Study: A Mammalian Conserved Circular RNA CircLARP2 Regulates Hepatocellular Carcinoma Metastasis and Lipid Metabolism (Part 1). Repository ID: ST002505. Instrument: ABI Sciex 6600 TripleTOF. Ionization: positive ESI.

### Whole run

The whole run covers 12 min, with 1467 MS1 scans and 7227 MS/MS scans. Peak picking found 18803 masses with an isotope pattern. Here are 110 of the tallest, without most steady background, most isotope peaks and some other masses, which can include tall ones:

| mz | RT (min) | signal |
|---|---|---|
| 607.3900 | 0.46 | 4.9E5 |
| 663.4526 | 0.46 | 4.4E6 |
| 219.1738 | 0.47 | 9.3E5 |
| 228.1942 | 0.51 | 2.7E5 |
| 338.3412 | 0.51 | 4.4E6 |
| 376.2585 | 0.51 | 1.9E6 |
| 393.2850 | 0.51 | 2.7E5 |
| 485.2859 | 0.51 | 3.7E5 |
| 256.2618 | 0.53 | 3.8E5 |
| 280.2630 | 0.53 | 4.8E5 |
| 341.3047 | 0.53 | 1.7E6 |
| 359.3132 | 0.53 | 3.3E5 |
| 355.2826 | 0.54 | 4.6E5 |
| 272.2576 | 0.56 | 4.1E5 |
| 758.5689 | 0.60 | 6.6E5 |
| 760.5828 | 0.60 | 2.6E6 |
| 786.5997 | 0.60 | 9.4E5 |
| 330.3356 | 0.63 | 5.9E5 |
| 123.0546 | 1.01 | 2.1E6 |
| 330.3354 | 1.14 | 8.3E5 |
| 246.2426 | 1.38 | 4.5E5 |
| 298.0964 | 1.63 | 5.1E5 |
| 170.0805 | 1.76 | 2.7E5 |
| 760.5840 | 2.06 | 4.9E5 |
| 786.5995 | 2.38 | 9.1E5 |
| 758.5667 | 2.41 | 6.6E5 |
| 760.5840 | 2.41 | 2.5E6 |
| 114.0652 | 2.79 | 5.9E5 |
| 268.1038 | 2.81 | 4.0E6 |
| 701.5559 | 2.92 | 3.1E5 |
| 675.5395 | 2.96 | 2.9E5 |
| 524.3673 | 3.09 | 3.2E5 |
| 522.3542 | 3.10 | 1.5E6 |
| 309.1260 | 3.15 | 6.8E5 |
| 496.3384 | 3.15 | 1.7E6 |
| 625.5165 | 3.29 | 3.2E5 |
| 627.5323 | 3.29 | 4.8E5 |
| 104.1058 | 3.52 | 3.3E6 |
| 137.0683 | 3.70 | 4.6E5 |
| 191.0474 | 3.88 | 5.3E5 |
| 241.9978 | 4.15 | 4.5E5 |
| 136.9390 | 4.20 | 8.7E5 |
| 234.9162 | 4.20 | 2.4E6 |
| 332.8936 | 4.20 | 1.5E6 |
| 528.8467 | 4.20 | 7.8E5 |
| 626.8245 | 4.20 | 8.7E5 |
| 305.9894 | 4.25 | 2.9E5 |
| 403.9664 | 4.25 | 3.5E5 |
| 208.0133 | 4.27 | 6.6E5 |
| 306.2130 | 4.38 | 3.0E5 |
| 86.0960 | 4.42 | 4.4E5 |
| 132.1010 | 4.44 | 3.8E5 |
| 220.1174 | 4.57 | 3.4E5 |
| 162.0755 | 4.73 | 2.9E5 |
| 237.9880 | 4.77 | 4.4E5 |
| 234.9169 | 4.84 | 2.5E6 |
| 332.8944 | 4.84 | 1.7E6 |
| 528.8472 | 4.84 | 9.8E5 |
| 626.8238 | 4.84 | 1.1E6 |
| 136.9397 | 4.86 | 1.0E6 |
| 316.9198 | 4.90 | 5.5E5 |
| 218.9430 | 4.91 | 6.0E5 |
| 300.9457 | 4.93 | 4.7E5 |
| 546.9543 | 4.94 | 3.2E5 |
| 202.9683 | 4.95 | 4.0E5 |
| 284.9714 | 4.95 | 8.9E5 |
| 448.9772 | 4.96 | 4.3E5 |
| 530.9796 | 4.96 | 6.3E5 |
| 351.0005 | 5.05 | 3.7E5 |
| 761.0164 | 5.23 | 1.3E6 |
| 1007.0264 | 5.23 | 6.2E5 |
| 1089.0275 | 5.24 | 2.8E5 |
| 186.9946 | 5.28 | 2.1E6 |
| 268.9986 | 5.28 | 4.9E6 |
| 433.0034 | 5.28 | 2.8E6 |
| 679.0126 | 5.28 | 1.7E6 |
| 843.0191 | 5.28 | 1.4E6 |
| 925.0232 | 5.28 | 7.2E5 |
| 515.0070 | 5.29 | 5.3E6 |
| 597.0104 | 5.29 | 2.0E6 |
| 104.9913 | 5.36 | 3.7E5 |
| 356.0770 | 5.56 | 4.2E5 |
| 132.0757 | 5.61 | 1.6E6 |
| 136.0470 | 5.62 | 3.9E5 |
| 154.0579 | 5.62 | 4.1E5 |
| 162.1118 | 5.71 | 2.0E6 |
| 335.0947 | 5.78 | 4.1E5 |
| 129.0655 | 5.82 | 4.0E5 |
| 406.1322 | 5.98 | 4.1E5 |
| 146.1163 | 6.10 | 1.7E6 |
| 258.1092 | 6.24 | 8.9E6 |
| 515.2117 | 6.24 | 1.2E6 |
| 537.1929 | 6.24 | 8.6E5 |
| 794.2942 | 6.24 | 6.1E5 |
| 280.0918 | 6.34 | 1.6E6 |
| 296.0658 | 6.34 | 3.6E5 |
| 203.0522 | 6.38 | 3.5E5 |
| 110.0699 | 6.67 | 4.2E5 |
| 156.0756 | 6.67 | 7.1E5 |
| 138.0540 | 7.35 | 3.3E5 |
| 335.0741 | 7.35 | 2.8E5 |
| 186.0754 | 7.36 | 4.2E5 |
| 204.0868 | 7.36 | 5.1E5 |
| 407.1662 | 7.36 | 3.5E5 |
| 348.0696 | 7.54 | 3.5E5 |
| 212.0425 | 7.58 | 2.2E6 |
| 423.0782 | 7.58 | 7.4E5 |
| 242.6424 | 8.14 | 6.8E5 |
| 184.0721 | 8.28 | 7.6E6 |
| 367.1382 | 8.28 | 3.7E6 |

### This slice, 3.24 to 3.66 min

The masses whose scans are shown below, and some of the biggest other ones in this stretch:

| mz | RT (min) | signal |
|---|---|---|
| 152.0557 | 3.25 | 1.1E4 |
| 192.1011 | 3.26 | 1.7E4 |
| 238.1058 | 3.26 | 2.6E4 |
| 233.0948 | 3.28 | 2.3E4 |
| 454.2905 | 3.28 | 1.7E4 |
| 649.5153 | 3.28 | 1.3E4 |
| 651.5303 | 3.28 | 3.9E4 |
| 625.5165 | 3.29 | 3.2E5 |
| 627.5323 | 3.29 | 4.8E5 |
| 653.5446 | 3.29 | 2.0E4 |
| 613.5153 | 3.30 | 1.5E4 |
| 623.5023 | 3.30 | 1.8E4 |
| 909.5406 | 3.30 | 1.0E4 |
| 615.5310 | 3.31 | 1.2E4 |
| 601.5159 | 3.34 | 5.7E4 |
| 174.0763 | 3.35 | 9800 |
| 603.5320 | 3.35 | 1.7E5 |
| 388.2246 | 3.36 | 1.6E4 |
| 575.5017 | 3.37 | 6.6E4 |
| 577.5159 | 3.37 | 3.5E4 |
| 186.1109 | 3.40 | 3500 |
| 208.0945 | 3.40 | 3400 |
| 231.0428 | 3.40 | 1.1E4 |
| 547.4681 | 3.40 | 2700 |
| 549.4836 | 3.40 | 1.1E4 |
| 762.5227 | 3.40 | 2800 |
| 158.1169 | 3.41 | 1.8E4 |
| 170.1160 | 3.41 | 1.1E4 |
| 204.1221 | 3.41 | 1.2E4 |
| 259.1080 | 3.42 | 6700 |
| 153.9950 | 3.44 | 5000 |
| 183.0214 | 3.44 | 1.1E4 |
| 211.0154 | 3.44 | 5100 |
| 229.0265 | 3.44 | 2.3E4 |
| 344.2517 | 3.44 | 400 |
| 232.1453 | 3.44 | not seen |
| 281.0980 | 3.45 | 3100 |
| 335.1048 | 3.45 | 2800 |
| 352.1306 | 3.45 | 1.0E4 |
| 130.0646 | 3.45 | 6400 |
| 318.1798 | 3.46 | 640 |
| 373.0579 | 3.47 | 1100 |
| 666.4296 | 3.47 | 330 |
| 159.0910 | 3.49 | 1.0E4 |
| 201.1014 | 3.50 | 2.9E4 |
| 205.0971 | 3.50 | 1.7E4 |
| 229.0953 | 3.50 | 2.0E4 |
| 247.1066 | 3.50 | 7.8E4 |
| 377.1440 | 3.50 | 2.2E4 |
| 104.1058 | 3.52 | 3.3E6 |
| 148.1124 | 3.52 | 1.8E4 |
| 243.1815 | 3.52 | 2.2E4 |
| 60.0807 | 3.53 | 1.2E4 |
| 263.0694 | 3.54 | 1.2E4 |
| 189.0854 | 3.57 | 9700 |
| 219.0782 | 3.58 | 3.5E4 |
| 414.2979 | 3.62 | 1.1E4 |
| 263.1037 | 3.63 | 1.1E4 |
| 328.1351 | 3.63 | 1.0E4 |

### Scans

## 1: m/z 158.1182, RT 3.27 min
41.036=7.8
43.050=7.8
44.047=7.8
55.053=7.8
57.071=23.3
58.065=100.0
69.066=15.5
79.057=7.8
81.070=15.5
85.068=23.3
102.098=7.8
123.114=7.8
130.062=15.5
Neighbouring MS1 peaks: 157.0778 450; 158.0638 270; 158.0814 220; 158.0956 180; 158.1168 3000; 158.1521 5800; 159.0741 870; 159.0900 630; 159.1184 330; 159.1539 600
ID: The ion is C8H16NO2+. This scan alone may not settle the call. The spectrum may be mixed.
Annotated peaks:
  81.070 C6H9+ loss of C2H7NO2
  58.065 C3H8N+
  57.071 C4H9+

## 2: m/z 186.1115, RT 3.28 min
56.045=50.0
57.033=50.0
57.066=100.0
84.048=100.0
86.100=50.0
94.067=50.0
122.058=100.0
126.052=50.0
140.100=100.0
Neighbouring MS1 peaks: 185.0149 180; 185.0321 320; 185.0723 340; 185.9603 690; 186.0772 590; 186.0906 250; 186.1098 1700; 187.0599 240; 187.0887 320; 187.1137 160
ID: Ion formula probably C9H16NO3+. This scan alone may not settle the call. Much of the strong signal is not assigned to this ion. The spectrum may be mixed.

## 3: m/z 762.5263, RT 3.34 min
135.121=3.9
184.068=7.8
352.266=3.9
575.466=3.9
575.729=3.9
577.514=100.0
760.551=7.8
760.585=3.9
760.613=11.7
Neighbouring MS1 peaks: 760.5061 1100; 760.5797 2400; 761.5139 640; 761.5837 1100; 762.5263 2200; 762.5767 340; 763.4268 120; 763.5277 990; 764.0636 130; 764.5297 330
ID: Level 3: PS 34:1 | C40H76NO10P | [M+H]+.

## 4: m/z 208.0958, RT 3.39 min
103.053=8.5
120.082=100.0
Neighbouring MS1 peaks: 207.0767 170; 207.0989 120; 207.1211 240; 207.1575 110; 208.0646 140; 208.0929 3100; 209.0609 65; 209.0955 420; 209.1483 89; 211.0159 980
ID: N-acetylphenylalanine, C11H13NO3, [M+H]+, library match (level 2). SMILES CC(=O)NC(Cc1ccccc1)C(=O)O.
Annotated peaks:
  120.082 C8H10N+ phenylalanine immonium
  103.053 C8H7+

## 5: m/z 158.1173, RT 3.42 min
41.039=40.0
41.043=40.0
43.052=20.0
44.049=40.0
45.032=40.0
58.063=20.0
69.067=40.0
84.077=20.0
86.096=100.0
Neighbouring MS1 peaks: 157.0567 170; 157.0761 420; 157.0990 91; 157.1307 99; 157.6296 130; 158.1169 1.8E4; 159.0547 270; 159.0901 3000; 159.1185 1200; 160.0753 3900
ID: The ion is C8H16NO2+.
Annotated peaks:
  86.096 C5H12N+ loss of C3H4O2
  45.032 C2H5O+
  44.049 C2H6N+
  41.039 C3H5+

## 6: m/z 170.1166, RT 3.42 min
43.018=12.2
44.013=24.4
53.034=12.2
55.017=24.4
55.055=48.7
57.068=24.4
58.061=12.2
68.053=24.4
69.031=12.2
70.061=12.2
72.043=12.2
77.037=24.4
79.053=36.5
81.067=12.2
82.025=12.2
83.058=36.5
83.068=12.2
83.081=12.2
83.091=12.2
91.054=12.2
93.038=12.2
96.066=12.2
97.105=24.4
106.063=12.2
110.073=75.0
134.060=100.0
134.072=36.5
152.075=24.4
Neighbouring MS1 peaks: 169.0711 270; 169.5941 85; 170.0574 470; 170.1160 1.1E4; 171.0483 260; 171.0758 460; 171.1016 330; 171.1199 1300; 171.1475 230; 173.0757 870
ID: Ion formula probably C9H16NO2+. Much of the strong signal is not assigned to this ion.

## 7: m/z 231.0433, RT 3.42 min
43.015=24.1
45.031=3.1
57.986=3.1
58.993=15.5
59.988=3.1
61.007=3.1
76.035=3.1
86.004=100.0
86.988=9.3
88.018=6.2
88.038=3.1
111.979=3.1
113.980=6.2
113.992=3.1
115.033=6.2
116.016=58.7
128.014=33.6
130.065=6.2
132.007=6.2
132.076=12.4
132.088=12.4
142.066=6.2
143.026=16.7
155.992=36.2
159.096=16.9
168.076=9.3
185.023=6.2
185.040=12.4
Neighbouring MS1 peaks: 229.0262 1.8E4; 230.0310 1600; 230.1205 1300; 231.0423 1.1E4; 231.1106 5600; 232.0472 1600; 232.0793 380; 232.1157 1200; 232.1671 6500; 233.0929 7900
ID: Fragments with one fitting formula: 142.066 C10H8N+. No formula scored well. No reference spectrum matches.

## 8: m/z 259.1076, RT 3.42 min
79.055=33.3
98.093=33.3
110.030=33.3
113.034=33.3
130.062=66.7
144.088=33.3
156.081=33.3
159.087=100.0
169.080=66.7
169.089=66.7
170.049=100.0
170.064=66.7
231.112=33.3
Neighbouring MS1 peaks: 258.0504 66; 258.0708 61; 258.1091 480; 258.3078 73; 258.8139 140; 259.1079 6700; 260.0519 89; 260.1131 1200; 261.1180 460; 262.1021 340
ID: Ion formula probably C14H15N2O3+.

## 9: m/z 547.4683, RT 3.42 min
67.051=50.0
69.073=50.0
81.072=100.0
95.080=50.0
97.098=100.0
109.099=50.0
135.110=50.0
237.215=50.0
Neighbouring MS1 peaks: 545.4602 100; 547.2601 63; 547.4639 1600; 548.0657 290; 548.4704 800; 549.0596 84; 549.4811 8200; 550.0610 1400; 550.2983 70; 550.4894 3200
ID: Ion formula probably C35H63O4+.

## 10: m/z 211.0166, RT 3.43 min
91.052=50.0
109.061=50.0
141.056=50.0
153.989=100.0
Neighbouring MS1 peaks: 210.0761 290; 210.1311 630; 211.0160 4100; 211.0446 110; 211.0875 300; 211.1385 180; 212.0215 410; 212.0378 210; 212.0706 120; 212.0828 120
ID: Ion formula probably C8H7N2O3S+. This ion alone may not settle the call. Much of the strong signal is not assigned to this ion.

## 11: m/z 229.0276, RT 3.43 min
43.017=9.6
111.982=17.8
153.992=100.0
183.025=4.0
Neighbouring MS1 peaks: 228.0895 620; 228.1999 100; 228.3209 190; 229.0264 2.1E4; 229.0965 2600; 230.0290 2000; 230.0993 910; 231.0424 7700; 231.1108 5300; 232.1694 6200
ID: The ion is C8H9N2O4S+. This scan alone may not settle the call. Much of the strong signal is not assigned to this ion.

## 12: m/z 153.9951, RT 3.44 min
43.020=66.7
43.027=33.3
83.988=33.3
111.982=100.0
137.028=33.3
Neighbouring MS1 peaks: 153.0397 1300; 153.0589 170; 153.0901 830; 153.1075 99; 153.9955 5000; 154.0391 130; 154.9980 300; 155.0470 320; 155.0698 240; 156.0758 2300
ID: The ion is C6H4NO2S+. May be an in-source fragment. Much of the strong signal is not assigned to this ion.

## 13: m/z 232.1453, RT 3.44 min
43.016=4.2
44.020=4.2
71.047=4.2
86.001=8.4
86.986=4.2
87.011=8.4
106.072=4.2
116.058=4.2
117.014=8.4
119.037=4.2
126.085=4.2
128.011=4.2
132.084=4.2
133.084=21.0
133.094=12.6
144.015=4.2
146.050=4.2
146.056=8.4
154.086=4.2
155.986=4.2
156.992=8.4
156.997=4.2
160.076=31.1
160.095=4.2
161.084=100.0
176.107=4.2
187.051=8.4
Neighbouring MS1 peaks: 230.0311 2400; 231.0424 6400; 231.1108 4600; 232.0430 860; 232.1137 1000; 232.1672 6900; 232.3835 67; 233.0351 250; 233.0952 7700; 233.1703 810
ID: Formula candidates: C13H18N3O+ 0.10. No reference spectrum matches.

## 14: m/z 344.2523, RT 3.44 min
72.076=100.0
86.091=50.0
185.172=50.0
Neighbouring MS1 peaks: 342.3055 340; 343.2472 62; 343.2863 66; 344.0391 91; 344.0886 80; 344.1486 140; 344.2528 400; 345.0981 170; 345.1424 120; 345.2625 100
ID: The ion is C17H34N3O4+. This scan alone may not settle the call. Much of the strong signal is not assigned to this ion. The spectrum may be mixed.

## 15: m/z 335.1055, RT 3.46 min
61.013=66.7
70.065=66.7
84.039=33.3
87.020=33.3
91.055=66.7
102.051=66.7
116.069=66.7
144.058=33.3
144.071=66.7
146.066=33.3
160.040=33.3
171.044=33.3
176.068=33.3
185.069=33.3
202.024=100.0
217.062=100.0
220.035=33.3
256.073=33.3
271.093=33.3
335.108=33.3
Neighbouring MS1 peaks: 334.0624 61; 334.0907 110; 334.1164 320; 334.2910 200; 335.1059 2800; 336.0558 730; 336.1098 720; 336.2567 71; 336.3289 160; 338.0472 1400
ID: Tentatively Penicillin G, CC1(C)SC2C(NC(=O)Cc3ccccc3)C(=O)N2C1C(=O)O or a related isomer (C16H18N2O4S, [M+H]+).
Annotated peaks:
  335.108 C16H19N2O4S+ precursor
  160.040 C9H6NO2+
  91.055 C7H7+
  70.065 C4H8N+
Possible structures for C16H18N2O4S [M+H]+ (probability):
  0.33 Penicillin G, CC1(C)SC2C(NC(=O)Cc3ccccc3)C(=O)N2C1C(=O)O
  0.67 other

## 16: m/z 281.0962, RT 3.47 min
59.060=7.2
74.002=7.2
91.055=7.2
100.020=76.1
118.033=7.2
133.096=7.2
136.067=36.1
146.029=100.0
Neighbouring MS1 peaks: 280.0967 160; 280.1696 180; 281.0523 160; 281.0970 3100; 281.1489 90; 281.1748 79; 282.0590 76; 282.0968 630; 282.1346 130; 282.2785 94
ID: Ion formula probably C13H17N2O3S+. This scan alone may not settle the call.
Annotated peaks:
  133.096 C5H13N2O2+
  118.033 C4H8NOS+
  100.020 C4H6NS+
  91.055 C7H7+
  59.060 C2H7N2+

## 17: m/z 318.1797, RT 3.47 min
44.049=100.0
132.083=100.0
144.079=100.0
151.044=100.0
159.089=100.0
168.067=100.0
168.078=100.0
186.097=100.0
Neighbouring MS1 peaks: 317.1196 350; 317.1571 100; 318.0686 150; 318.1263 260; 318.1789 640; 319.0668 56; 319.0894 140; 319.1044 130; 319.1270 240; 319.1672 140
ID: Ion formula probably C17H24N3O3+.
Annotated peaks:
  144.079 C10H10N+
  44.049 C2H6N+
Possible structures for C17H23N3O3 [M+H]+ (probability):
  0.22 tryptophylisoleucine, CCC(C)C(NC(=O)C(N)Cc1c[nH]c2ccccc12)C(=O)O
  0.08 CC(C)CC(NC(=O)C(N)Cc1c[nH]c2ccccc12)C(=O)O
  0.70 other

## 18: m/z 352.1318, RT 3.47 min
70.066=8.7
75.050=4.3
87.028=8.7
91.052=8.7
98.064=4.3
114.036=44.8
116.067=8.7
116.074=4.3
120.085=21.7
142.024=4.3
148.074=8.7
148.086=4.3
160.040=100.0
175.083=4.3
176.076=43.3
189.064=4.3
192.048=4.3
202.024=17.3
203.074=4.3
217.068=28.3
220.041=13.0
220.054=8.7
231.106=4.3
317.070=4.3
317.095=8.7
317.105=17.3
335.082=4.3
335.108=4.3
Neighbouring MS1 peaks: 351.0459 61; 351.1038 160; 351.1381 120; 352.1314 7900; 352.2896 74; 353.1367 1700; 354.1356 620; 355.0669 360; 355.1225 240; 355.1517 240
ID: Elutes with scan 15, and the two masses fit one molecule, C16H18N2O4S, as [M+H]+ there and [M+NH4]+ here. That would make the ion C16H22N3O4S+.
Annotated peaks:
  335.108 C16H19N2O4S+ loss of NH3
  317.095 C16H17N2O3S+ loss of H2O + NH3
  231.106 C11H19O3S+
  220.054 C10H10N3OS+
  220.041 C11H10NO2S+
  217.068 C13H13OS+
  203.074 C9H15O3S+
  192.048 C10H10NOS+
  189.064 C10H9N2O2+
  160.040 C9H6NO2+
  148.086 C8H10N3+
  142.024 C4H4N3O3+
  120.085 C5H14NS+
  114.036 C5H8NS+
  70.066 C4H8N+

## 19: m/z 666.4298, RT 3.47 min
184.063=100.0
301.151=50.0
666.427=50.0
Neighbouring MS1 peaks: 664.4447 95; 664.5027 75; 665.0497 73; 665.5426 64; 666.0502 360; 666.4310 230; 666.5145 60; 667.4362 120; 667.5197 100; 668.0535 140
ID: Ion formula probably C33H65NO10P+. This scan alone may not settle the call. The spectrum may be mixed.

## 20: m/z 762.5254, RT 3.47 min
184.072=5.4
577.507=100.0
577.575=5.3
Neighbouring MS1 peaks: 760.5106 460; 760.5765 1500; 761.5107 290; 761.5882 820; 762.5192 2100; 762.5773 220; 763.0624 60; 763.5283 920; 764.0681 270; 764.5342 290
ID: The ion is C40H77NO10P+.
Annotated peaks:
  184.072 C5H15NO4P+

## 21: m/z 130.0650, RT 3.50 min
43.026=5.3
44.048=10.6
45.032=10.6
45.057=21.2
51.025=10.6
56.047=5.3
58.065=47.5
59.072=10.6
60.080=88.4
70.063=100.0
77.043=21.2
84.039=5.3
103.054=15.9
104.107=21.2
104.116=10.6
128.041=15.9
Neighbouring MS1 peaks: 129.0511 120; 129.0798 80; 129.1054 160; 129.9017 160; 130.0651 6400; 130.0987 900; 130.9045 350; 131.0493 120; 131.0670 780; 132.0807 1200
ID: The ion is C9H8N+. Much of the strong signal is not assigned to this ion.

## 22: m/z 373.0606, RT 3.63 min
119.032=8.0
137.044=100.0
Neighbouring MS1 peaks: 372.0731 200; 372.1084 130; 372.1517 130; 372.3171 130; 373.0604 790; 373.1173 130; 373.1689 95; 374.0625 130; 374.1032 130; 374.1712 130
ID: The ion is C16H18KN2O4S+. This ion alone may not settle the call.

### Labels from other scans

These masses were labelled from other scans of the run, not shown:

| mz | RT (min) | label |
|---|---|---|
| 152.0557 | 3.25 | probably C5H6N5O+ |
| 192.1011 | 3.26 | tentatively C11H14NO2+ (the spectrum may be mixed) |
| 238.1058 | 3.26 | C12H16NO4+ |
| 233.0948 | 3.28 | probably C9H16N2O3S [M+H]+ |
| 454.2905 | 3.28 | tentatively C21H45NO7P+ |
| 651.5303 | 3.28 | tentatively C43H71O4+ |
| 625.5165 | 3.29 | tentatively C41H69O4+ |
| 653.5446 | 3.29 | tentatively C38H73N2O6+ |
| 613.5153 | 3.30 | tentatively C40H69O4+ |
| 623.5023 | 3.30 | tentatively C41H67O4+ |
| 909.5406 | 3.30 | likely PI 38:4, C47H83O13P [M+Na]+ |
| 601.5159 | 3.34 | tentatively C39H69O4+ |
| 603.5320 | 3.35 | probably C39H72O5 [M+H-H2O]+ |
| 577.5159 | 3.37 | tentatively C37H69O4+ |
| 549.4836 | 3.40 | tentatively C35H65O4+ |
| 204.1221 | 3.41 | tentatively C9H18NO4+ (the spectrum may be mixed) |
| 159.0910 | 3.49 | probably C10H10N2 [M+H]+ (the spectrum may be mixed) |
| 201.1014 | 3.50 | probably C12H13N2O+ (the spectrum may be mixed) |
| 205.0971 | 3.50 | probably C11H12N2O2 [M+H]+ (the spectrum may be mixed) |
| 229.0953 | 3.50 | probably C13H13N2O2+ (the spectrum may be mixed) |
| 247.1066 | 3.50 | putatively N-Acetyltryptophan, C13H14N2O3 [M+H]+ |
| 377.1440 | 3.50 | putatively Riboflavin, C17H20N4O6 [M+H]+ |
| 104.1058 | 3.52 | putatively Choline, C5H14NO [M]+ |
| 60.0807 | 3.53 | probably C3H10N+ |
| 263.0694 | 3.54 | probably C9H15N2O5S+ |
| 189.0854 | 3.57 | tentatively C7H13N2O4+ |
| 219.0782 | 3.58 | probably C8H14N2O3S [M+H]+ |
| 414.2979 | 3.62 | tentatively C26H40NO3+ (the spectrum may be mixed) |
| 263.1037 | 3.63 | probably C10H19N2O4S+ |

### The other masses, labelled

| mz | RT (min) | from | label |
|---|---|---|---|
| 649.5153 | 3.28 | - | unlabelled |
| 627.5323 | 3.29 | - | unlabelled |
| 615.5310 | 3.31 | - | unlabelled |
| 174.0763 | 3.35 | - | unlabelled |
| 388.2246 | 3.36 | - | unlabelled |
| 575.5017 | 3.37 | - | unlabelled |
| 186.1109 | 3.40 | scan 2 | tentatively C9H16NO3+ (the spectrum may be mixed) |
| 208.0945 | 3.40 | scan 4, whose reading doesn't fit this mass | unlabelled |
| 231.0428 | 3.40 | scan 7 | unlabelled |
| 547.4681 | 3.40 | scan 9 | tentatively C35H63O4+ |
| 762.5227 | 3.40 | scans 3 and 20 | PS 34:1, C40H76NO10P [M+H]+ |
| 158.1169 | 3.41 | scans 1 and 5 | probably C8H16NO2+ (the spectrum may be mixed) |
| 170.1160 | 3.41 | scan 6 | tentatively C9H16NO2+ (the spectrum may be mixed) |
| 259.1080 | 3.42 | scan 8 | tentatively C14H15N2O3+ |
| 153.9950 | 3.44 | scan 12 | probably C6H4NO2S+ (the spectrum may be mixed) |
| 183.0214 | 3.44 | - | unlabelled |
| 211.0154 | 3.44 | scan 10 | tentatively C8H7N2O3S+ (the spectrum may be mixed) |
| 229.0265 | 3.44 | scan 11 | probably C8H9N2O4S+ (the spectrum may be mixed) |
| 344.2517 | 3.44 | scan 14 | probably C17H34N3O4+ (the spectrum may be mixed) |
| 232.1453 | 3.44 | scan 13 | unlabelled |
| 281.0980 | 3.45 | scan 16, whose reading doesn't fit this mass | unlabelled |
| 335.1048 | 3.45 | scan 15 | tentatively Penicillin G or an isomer, C16H18N2O4S [M+H]+ |
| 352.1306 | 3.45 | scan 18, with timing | probably [M+NH4]+ of the molecule that gives 335.1048 (tentatively Penicillin G or an isomer) |
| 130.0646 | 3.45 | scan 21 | probably C9H8N+ (the spectrum may be mixed) |
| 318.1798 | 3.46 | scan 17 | tentatively C17H24N3O3+ |
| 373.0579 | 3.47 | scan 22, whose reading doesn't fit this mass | unlabelled |
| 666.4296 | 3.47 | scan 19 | tentatively C33H65NO10P+ (the spectrum may be mixed) |
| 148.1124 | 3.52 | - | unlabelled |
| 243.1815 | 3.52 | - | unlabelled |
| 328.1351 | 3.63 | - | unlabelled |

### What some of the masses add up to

- At 3.45 min, 2 masses probably come from one molecule, tentatively Penicillin G or an isomer (C16H18N2O4S): 335.1048 [M+H]+ and 352.1306 [M+NH4]+.